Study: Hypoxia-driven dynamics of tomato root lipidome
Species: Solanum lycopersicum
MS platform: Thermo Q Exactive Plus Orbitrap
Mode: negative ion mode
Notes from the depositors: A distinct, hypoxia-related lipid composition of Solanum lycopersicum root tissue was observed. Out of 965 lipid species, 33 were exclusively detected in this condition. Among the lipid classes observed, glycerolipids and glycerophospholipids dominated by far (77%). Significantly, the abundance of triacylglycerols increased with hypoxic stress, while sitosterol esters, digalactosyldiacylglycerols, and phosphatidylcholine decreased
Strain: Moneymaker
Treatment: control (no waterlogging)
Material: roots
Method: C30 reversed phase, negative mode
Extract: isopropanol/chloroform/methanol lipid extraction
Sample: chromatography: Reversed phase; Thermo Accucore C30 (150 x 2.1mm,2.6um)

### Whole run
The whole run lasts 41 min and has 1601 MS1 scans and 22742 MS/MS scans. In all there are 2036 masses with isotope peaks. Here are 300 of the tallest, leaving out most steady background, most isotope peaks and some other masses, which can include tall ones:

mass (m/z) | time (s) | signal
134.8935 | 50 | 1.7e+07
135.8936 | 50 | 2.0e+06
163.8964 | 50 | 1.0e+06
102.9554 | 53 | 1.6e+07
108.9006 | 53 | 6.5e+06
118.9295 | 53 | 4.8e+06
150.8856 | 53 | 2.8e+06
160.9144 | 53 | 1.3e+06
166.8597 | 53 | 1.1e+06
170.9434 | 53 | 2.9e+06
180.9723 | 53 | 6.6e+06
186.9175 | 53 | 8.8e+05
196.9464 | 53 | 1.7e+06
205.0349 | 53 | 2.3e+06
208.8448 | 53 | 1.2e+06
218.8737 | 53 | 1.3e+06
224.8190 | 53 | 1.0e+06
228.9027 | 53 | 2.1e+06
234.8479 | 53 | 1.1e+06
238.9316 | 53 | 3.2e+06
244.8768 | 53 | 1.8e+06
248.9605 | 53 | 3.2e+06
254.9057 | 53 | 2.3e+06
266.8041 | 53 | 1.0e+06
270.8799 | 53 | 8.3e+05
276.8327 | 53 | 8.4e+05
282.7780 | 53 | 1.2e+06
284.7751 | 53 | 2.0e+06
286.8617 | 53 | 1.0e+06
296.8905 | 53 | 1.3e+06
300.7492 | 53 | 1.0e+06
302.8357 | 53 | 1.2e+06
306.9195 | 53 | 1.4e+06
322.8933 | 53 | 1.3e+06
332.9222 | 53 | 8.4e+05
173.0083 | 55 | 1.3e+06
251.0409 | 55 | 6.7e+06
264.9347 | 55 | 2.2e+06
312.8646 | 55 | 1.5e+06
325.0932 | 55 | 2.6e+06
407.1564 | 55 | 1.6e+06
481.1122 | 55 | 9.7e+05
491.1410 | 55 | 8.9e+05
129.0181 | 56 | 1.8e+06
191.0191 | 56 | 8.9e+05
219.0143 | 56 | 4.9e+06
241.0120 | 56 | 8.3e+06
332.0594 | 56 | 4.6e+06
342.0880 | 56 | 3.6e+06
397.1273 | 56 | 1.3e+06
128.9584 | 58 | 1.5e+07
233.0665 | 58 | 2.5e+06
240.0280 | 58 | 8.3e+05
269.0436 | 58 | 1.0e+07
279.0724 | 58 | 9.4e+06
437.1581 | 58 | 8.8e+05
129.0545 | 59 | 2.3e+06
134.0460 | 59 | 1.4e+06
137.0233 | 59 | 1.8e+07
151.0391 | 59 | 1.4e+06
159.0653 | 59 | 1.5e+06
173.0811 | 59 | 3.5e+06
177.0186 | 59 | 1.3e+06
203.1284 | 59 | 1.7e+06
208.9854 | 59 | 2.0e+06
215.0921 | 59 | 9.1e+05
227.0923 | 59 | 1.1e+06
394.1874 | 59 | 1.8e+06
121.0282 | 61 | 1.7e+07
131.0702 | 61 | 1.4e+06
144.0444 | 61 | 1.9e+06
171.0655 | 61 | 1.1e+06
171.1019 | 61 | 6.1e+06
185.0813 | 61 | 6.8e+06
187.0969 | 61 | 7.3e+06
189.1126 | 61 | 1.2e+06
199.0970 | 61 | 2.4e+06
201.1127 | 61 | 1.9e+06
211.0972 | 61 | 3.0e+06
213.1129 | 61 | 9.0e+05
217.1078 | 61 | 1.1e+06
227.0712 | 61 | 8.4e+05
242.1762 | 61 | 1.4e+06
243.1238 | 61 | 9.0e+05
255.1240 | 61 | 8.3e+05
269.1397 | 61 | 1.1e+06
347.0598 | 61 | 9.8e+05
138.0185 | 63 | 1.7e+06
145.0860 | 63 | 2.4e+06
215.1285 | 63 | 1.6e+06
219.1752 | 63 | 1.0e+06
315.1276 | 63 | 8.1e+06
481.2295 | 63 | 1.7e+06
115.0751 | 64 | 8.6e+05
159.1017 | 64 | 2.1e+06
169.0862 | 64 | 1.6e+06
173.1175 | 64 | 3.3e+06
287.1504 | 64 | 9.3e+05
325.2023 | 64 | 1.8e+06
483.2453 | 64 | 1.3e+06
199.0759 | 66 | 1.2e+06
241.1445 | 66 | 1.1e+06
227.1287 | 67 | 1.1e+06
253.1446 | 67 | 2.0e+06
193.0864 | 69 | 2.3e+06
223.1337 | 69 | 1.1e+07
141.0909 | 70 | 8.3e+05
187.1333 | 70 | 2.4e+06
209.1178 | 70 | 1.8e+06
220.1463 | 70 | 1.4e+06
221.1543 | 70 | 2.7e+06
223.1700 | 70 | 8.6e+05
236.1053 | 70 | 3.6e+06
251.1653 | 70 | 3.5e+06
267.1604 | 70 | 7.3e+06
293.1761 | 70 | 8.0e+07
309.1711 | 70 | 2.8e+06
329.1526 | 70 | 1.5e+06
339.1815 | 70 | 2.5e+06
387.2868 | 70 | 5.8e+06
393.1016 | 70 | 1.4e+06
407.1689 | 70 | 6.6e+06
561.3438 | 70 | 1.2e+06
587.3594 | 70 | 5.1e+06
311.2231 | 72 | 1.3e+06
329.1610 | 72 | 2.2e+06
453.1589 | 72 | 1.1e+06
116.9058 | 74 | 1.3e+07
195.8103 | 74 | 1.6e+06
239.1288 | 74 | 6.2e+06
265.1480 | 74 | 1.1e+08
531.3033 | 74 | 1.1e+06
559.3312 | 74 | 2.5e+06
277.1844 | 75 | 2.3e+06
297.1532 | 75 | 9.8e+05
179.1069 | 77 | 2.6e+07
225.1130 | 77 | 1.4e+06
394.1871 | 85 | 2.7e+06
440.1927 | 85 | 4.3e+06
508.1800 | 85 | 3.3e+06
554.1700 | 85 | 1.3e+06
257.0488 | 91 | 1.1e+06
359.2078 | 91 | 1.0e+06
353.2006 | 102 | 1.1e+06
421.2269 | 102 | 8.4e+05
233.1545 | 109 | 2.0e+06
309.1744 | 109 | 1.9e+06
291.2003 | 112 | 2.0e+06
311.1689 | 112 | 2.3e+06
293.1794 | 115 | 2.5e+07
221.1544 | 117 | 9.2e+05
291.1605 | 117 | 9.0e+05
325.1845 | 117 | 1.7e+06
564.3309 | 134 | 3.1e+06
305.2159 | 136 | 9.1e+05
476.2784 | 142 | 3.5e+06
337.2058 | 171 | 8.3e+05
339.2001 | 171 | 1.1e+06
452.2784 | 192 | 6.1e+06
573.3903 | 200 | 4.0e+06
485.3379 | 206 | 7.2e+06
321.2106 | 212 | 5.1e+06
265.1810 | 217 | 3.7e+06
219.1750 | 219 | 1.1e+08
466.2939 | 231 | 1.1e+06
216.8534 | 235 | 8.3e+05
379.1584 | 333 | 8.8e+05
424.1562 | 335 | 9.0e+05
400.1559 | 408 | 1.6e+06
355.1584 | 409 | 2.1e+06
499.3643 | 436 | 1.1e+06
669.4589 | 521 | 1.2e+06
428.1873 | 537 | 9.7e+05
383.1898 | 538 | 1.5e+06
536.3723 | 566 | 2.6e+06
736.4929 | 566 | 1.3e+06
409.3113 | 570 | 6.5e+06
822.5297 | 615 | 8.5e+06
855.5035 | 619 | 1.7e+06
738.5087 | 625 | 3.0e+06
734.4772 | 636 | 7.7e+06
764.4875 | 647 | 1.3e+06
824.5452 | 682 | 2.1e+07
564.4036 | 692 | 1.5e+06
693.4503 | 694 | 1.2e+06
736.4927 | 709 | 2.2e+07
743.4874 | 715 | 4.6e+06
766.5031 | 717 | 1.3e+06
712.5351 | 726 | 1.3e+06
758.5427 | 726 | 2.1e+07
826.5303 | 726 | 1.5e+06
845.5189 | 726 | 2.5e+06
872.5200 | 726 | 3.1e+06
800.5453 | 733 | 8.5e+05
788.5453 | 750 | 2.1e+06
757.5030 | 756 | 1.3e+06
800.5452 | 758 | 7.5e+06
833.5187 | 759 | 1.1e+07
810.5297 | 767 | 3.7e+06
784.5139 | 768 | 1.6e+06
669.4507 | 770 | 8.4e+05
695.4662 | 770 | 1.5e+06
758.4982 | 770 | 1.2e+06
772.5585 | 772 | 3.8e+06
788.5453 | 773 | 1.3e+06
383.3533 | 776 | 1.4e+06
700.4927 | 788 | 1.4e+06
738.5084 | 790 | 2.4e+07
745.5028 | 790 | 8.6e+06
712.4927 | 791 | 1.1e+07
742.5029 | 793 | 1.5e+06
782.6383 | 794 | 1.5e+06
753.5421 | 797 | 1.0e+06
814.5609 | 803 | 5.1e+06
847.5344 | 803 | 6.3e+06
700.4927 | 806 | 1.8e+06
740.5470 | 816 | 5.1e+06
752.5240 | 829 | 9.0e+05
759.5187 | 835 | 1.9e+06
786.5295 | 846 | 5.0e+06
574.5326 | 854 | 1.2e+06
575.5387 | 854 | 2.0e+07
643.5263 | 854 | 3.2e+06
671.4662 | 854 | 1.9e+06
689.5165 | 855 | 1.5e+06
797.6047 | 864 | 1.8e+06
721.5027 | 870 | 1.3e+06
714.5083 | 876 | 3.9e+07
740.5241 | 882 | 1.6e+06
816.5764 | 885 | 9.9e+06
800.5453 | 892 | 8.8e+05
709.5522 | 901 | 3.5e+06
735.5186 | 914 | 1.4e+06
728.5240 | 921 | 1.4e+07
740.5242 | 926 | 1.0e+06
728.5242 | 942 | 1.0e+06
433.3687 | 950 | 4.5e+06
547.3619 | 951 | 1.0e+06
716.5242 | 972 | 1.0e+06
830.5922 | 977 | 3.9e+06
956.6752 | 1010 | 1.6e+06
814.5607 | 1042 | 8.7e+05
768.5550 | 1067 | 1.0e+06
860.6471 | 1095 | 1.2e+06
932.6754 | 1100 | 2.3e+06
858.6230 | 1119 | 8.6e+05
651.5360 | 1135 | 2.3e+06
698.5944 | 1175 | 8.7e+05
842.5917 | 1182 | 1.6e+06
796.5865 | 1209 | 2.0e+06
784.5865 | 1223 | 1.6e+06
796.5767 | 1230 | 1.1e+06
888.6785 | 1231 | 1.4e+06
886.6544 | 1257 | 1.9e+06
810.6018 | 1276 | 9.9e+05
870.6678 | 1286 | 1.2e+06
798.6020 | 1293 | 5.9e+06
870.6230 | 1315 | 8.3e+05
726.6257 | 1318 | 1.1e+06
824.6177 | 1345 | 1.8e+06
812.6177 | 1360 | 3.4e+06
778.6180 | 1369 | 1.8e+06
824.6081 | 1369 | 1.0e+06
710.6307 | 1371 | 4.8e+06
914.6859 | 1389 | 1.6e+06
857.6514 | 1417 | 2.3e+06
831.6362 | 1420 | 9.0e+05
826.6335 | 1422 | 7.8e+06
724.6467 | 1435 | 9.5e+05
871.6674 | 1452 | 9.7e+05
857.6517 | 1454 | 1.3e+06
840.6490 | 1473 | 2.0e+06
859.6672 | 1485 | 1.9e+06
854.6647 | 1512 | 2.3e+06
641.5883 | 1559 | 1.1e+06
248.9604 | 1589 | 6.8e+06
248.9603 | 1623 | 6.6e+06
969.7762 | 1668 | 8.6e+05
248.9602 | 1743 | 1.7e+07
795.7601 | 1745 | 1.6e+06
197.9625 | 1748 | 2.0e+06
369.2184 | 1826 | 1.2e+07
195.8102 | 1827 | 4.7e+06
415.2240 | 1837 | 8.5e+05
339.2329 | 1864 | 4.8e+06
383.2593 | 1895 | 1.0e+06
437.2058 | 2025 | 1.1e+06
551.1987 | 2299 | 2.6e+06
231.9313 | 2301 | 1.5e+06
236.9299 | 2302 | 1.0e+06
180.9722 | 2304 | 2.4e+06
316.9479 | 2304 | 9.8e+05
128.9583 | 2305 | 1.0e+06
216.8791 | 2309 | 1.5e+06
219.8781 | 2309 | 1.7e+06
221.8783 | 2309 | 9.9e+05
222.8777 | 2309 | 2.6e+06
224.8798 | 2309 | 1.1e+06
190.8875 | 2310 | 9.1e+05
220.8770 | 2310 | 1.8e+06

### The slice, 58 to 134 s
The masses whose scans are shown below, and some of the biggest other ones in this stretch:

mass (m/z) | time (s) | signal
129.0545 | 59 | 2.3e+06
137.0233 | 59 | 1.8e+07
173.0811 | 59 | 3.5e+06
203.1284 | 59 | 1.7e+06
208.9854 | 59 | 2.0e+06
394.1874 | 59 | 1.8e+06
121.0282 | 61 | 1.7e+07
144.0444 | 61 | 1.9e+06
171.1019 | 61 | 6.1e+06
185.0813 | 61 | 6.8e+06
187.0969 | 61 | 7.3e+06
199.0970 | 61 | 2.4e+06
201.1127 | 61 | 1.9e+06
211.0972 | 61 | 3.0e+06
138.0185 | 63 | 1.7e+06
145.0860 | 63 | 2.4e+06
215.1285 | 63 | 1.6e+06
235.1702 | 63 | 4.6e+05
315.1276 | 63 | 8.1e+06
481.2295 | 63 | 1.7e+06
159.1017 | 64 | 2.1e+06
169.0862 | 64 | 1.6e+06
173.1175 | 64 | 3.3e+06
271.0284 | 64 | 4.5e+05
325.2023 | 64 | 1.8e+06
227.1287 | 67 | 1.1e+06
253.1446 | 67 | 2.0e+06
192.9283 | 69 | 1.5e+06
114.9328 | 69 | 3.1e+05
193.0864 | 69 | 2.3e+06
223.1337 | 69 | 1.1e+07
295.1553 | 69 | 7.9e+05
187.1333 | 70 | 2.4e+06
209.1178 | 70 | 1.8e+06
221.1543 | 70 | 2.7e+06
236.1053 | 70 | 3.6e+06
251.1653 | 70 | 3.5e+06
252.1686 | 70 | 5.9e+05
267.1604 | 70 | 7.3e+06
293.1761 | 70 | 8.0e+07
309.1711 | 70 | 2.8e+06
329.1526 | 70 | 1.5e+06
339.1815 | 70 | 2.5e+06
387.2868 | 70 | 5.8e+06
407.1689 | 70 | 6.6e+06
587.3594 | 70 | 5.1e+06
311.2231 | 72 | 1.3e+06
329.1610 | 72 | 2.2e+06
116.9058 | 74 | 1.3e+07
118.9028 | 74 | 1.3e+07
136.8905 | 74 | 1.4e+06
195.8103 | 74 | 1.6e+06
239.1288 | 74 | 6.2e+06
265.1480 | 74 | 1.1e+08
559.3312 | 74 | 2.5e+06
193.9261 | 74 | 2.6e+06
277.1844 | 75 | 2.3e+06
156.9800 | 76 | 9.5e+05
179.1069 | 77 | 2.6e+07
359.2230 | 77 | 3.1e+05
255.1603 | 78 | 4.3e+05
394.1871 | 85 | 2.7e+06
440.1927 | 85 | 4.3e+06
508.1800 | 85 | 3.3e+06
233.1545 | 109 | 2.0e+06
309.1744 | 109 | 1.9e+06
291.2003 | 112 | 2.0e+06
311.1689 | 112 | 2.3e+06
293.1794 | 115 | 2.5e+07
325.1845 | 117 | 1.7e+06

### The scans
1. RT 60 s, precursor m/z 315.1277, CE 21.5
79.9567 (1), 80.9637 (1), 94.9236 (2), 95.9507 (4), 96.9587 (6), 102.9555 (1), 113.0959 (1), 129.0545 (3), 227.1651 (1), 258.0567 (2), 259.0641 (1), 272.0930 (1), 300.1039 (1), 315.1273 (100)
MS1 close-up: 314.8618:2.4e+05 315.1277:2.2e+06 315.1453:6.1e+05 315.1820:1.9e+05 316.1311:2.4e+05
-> Best ion formula, uncertain: C15H23O5S-. A better scan would help confirm this.

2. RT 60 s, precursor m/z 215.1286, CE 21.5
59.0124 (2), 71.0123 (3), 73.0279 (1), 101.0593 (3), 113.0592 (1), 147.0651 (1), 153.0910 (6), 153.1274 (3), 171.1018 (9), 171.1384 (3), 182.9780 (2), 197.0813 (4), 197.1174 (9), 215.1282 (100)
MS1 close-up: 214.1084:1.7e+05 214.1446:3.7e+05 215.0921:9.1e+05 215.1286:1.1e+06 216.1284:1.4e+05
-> Likely formula C11H20O4 ([M-H]-, ion C11H19O4-). The spectrum may be mixed.

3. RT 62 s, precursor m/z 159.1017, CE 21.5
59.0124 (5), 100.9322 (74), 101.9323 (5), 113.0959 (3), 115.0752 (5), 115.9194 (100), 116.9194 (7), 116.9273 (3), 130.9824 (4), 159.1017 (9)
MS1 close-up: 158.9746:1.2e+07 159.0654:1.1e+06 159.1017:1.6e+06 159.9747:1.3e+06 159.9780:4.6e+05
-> Reads as inorganic or metal-containing ion. The spectrum may be mixed.

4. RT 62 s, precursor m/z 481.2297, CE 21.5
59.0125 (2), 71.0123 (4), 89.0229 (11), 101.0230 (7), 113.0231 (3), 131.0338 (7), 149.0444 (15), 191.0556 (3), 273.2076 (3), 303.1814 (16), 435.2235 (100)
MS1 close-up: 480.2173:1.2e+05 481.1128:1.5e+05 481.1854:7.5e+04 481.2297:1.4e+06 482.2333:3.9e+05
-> The ion is C21H37O12-.
Peak assignments: m/z 303.1814 C15H27O6- (loss of C6H10O6) | m/z 435.2235 C20H35O10- (loss of CH2O2)

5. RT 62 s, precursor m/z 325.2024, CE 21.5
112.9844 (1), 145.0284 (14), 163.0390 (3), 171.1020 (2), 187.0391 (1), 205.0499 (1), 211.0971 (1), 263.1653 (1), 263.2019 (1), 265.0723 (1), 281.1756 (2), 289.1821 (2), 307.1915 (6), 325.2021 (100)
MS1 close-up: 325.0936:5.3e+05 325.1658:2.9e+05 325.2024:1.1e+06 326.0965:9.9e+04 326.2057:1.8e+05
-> Likely formula C18H30O5 ([M-H]-, ion C18H29O5-).

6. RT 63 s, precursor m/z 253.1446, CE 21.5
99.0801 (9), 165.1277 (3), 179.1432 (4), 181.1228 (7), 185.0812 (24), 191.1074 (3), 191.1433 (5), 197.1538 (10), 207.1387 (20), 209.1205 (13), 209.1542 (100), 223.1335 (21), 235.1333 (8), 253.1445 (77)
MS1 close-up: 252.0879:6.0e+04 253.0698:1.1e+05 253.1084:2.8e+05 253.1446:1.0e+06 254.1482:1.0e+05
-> The ion is C14H21O4-.
Peak assignments: m/z 181.1228 C11H17O2- (loss of C3H4O2) | m/z 185.0812 C9H13O4- (loss of C5H8) | m/z 191.1433 C13H19O- (loss of CH2O3) | m/z 197.1538 C12H21O2- (loss of C2O2) | m/z 207.1387 C13H19O2- (loss of CH2O2) | m/z 209.1542 C13H21O2- (loss of CO2) | m/z 223.1335 C13H19O3- (loss of CH2O) | m/z 235.1333 C14H19O3- (loss of H2O) | m/z 253.1445 C14H21O4- precursor

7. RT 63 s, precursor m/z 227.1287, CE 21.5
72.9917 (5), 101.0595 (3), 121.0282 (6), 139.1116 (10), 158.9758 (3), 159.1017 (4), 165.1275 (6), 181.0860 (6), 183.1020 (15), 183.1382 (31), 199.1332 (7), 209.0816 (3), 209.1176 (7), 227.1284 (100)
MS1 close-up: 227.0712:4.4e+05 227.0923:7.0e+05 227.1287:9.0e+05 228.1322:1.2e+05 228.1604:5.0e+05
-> Likely formula C12H20O4 ([M-H]-, ion C12H19O4-).
Peak assignments: m/z 159.1017 C8H15O3- (loss of C4H4O) | m/z 165.1275 C11H17O- (loss of CH2O3) | m/z 181.0860 C10H13O3- (loss of C2H6O) | m/z 183.1020 C10H15O3- (loss of C2H4O) | m/z 183.1382 C11H19O2- (loss of CO2) | m/z 199.1332 C11H19O3- (loss of CO) | m/z 209.1176 C12H17O3- (loss of H2O) | m/z 227.1284 C12H19O4- precursor

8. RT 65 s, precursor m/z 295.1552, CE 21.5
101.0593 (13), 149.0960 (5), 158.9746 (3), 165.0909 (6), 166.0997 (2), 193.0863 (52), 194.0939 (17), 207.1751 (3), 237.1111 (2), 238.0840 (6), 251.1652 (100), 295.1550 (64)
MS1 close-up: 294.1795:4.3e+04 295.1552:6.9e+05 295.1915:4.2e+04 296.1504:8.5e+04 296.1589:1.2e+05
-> Likely formula C16H24O5 ([M-H]-, ion C16H23O5-).
Possible structures for C16H24O5 [M-H]- (probability): CC(C)C1OC(=O)C2C1C1CCC2(OC(=O)C(C)(C)C)O1: 0.07 | CC(C)CCC(=O)C1(O)CC(=O)C(C(=O)CC(C)C)=C1O: 0.05 | CC1=C(O)C(O)(CC(C)C)C(=O)C(C(=O)CC(C)C)=C1O (in silico): 0.04 | CC(C)CCC1=C(O)C(O)C(=O)C(C(=O)CC(C)C)=C1O: 0.03 | other: 0.81
Peak assignments: m/z 193.0863 C11H13O3- (loss of C5H10O2) | m/z 194.0939 C11H14O3-• | m/z 251.1652 C15H23O3- (loss of CO2) | m/z 295.1550 C16H23O5- precursor

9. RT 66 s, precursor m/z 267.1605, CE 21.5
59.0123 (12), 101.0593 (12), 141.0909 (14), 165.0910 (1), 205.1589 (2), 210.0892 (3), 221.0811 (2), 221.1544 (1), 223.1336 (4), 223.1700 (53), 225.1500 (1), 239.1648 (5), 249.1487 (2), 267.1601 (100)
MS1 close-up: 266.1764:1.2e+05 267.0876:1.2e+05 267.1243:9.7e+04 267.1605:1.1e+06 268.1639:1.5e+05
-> The ion is C15H23O4-.
Peak assignments: m/z 223.1336 C13H19O3- (loss of C2H4O) | m/z 223.1700 C14H23O2- (loss of CO2) | m/z 239.1648 C14H23O3- (loss of CO) | m/z 267.1601 C15H23O4- precursor

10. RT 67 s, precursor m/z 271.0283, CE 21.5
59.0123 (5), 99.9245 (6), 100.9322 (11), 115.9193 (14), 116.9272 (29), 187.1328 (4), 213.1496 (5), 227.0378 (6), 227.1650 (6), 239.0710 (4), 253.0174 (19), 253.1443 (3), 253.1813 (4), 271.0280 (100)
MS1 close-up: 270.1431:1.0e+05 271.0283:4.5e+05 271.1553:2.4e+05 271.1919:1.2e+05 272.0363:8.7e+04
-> Neutral losses: H2O to 253.0174. The spectrum may be mixed.

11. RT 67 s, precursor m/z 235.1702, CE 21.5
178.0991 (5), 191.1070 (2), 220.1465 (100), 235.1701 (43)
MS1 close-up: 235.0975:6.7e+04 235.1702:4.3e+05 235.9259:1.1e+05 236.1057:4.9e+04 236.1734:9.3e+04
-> Likely formula C15H24O2 ([M-H]-, ion C15H23O2-).
Possible structures for C15H24O2 [M-H]- (probability): 2,6-di-tert-butyl-4-methoxyphenol, COc1cc(C(C)(C)C)c(O)c(C(C)(C)C)c1: 0.22 | 2,3-dibutyl-4-methoxyphenol, CCCCc1c(O)ccc(OC)c1CCCC: 0.12 | 2,5-dibutyl-4-methoxyphenol, CCCCc1cc(OC)c(CCCC)cc1O: 0.09 | 2,5-Di-tert-butyl-4-methoxyphenol, COc1cc(C(C)(C)C)c(O)cc1C(C)(C)C: 0.09 | other: 0.48
Peak assignments: m/z 220.1465 C14H20O2-• | m/z 235.1701 C15H23O2- precursor

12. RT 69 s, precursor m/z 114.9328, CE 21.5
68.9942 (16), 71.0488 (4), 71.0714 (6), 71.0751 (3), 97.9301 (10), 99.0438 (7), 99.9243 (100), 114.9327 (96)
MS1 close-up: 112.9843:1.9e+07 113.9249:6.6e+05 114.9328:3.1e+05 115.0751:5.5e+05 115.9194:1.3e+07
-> Reads as inorganic or metal-containing ion. A better scan would help confirm this. The spectrum may be mixed.

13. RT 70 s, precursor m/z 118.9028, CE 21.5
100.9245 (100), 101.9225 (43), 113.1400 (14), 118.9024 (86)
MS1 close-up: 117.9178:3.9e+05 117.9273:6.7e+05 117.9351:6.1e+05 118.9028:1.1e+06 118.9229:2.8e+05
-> Reads as inorganic or metal-containing ion. A better scan would help confirm this.

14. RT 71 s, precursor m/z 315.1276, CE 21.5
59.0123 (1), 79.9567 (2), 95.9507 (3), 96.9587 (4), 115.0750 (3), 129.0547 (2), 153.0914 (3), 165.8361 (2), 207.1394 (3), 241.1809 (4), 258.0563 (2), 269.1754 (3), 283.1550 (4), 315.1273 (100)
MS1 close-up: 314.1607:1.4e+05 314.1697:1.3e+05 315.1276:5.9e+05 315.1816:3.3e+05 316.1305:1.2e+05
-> Likely formula C15H24O5S ([M-H]-, ion C15H23O5S-).

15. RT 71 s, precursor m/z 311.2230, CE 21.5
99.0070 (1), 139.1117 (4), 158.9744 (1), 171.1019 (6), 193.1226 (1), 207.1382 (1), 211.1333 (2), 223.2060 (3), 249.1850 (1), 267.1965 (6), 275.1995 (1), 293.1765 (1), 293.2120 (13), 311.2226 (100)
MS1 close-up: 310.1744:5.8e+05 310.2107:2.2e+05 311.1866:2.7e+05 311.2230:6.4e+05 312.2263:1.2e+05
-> Likely formula C18H32O4 ([M-H]-, ion C18H31O4-).
Peak assignments: m/z 171.1019 C9H15O3- (loss of C9H16O) | m/z 193.1226 C12H17O2- (loss of C6H14O2) | m/z 207.1382 C13H19O2- (loss of C5H12O2) | m/z 211.1333 C12H19O3- (loss of C6H12O) | m/z 223.2060 C15H27O- (loss of C3H4O3) | m/z 249.1850 C16H25O2- (loss of C2H6O2) | m/z 267.1965 C16H27O3- (loss of C2H4O) | m/z 293.2120 C18H29O3- (loss of H2O) | m/z 311.2226 C18H31O4- precursor

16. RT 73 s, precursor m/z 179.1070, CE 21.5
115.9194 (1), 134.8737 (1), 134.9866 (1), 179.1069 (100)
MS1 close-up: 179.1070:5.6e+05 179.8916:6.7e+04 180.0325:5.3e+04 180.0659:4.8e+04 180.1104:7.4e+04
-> Reads as inorganic or metal-containing ion. A better scan would help confirm this.

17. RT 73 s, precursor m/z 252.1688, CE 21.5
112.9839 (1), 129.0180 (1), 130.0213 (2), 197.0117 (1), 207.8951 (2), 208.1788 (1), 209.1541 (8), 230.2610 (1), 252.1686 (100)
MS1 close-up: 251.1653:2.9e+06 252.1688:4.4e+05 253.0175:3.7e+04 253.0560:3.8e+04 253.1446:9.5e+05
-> Best ion formula, uncertain: C15H23O3-. What was isolated is the M+1 isotope of that ion.

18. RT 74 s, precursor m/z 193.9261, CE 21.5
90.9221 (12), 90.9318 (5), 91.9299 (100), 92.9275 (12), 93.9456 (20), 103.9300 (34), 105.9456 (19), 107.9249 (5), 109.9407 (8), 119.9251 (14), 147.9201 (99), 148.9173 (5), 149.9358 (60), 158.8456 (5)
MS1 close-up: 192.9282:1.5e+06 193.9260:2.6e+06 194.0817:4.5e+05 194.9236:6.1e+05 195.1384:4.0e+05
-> Reads as inorganic or metal-containing ion.

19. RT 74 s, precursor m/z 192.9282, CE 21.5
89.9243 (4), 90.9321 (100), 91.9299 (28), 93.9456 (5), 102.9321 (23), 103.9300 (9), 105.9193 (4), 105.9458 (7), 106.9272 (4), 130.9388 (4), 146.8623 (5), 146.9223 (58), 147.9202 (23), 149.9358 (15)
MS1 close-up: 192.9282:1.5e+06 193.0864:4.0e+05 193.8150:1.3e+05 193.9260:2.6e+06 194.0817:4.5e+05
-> Reads as inorganic or metal-containing ion.

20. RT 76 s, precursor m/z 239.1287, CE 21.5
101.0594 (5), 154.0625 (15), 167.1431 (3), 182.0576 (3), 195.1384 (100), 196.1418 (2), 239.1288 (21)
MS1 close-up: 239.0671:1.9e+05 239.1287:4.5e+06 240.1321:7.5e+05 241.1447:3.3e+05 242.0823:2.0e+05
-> Likely formula C13H20O4 ([M-H]-, ion C13H19O4-).
Possible structures for C13H20O4 [M-H]- (probability): CC(C)CC(=O)C1=C(O)C(CC(C)C)OC1=O: 0.07 | CC(C)(C)C(=O)C1(O)OC(=O)C=C1C(C)(C)C (in silico): 0.07 | other: 0.86
Peak assignments: m/z 195.1384 C12H19O2- (loss of CO2) | m/z 239.1288 C13H19O4- precursor

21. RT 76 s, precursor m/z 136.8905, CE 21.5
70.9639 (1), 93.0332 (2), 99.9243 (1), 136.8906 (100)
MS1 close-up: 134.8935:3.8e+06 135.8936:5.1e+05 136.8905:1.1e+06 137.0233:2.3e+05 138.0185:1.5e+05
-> Reads as inorganic or metal-containing ion. A better scan would help confirm this.

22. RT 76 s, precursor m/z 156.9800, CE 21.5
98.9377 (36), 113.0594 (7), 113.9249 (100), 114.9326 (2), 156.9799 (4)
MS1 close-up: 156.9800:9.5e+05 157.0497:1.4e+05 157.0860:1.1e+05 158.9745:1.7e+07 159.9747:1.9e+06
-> Reads as inorganic or metal-containing ion.

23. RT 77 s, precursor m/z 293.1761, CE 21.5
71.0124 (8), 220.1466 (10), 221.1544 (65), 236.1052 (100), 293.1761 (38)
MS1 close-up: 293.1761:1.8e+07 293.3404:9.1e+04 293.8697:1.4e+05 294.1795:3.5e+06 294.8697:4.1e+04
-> The ion is C17H25O4-.
Peak assignments: m/z 220.1466 C14H20O2-• | m/z 221.1544 C14H21O2- (loss of C3H4O2) | m/z 236.1052 C13H16O4-• | m/z 293.1761 C17H25O4- precursor

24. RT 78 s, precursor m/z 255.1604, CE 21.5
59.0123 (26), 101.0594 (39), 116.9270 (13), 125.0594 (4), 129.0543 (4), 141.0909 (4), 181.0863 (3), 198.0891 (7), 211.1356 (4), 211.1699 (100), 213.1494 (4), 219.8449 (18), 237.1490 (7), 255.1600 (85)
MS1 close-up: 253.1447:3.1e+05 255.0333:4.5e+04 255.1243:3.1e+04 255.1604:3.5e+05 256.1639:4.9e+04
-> The ion is C14H23O4-.
Peak assignments: m/z 211.1699 C13H23O2- (loss of CO2) | m/z 213.1494 C12H21O3- (loss of C2H2O) | m/z 237.1490 C14H21O3- (loss of H2O) | m/z 255.1600 C14H23O4- precursor

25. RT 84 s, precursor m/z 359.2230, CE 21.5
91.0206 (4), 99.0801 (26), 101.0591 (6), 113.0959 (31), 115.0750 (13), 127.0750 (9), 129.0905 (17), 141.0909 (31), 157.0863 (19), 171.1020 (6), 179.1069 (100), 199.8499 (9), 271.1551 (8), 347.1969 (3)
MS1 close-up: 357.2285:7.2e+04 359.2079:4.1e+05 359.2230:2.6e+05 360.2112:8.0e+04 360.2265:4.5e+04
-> The ion is C22H31O4-.
Peak assignments: m/z 157.0863 C8H13O3- | m/z 171.1020 C9H15O3- (loss of C13H16O) | m/z 179.1069 C11H15O2- (loss of C11H16O2)

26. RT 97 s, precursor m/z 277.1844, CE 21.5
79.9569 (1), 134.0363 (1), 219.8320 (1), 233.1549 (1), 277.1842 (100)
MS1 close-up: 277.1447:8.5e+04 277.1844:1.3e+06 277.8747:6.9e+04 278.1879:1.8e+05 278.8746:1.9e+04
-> Best ion formula, uncertain: C14H29O3S-. A better scan would help confirm this.

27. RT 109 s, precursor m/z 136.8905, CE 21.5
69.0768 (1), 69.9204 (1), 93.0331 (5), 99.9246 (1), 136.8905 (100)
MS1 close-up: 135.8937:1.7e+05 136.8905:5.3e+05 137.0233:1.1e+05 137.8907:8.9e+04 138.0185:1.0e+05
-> Reads as inorganic or metal-containing ion. A better scan would help confirm this.

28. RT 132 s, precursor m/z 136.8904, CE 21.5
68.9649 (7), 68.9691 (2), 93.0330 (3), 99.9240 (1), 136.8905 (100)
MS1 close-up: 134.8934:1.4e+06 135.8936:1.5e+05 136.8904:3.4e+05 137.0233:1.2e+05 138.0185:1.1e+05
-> Reads as inorganic or metal-containing ion. A better scan would help confirm this.

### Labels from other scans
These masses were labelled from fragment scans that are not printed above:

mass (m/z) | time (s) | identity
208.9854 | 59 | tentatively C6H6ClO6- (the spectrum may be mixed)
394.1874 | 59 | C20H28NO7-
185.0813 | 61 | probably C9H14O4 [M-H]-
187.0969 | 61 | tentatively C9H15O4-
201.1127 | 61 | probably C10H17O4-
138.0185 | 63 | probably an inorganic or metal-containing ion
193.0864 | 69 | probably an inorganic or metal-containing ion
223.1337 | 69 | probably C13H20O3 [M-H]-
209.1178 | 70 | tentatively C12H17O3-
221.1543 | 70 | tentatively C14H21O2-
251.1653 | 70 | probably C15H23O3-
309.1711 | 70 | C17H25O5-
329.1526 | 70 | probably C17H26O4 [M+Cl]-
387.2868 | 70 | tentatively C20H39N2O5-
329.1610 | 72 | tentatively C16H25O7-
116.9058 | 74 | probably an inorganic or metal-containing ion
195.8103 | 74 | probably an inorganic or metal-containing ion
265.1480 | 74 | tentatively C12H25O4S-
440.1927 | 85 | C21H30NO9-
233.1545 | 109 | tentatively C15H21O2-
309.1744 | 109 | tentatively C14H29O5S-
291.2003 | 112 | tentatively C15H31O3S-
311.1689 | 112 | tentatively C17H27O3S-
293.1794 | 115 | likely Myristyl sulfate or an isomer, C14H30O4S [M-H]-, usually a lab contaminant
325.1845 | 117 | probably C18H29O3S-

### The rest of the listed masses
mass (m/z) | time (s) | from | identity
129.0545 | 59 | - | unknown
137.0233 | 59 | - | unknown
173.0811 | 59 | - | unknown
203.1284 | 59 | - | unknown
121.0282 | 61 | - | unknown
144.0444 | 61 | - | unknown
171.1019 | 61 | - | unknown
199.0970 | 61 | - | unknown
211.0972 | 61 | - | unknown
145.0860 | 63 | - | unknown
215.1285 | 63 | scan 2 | probably C11H20O4 [M-H]- (the spectrum may be mixed)
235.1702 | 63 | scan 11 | probably C15H24O2 [M-H]-
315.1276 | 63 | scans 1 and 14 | probably C15H24O5S [M-H]-
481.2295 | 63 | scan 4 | C21H37O12-
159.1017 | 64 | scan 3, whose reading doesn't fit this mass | unknown
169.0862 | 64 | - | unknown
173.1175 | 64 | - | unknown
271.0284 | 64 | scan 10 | unknown
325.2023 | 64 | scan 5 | probably C18H30O5 [M-H]-
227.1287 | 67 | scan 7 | probably C12H20O4 [M-H]-
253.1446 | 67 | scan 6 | C14H21O4-
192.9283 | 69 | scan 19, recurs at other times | probably an inorganic or metal-containing ion (perhaps background, or a peak's tail)
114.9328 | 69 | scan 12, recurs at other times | probably an inorganic or metal-containing ion (perhaps background, or a peak's tail)
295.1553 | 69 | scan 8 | probably C16H24O5 [M-H]-
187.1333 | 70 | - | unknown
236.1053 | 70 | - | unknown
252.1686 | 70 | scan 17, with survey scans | probably an isotope peak of 251.1653
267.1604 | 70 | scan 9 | C15H23O4-
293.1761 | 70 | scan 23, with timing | probably [M-H]- of the molecule that gives 329.1526 (C17H26O4)
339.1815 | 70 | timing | probably [M+HCOO]- of the molecule that gives 329.1526 (C17H26O4)
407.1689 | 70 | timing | probably [M+CF3COO]- of the molecule that gives 329.1526 (C17H26O4)
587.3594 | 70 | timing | probably [2M-H]- of the molecule that gives 329.1526 (C17H26O4)
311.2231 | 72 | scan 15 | probably C18H32O4 [M-H]-
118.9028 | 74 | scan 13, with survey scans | probably an isotope peak of 116.9058
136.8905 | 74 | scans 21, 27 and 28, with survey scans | probably an isotope peak of 134.8935
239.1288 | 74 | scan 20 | probably C13H20O4 [M-H]-
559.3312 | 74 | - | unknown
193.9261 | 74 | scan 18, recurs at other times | probably an inorganic or metal-containing ion (perhaps background, or a peak's tail)
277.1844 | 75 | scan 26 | tentatively C14H29O3S-
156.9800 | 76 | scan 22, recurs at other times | probably an inorganic or metal-containing ion (perhaps background, or a peak's tail)
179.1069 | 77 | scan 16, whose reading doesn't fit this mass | unknown
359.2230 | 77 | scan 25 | C22H31O4-
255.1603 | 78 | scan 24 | C14H23O4-
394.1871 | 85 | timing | probably [M-H]- of the molecule that gives 440.1927 (C20H29NO7)
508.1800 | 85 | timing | probably [M+HCOO+HCOONa]- of the molecule that gives 440.1927 (C20H29NO7)

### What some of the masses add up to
- At 70 s, 5 masses probably come from one molecule, C17H26O4: 329.1526 [M+Cl]-, 293.1761 [M-H]-, 339.1815 [M+HCOO]-, 407.1689 [M+CF3COO]- and 587.3594 [2M-H]-.
- At 85 s, 3 masses probably come from one molecule, C20H29NO7: 440.1927 [M+HCOO]-, 394.1871 [M-H]- and 508.1800 [M+HCOO+HCOONa]-.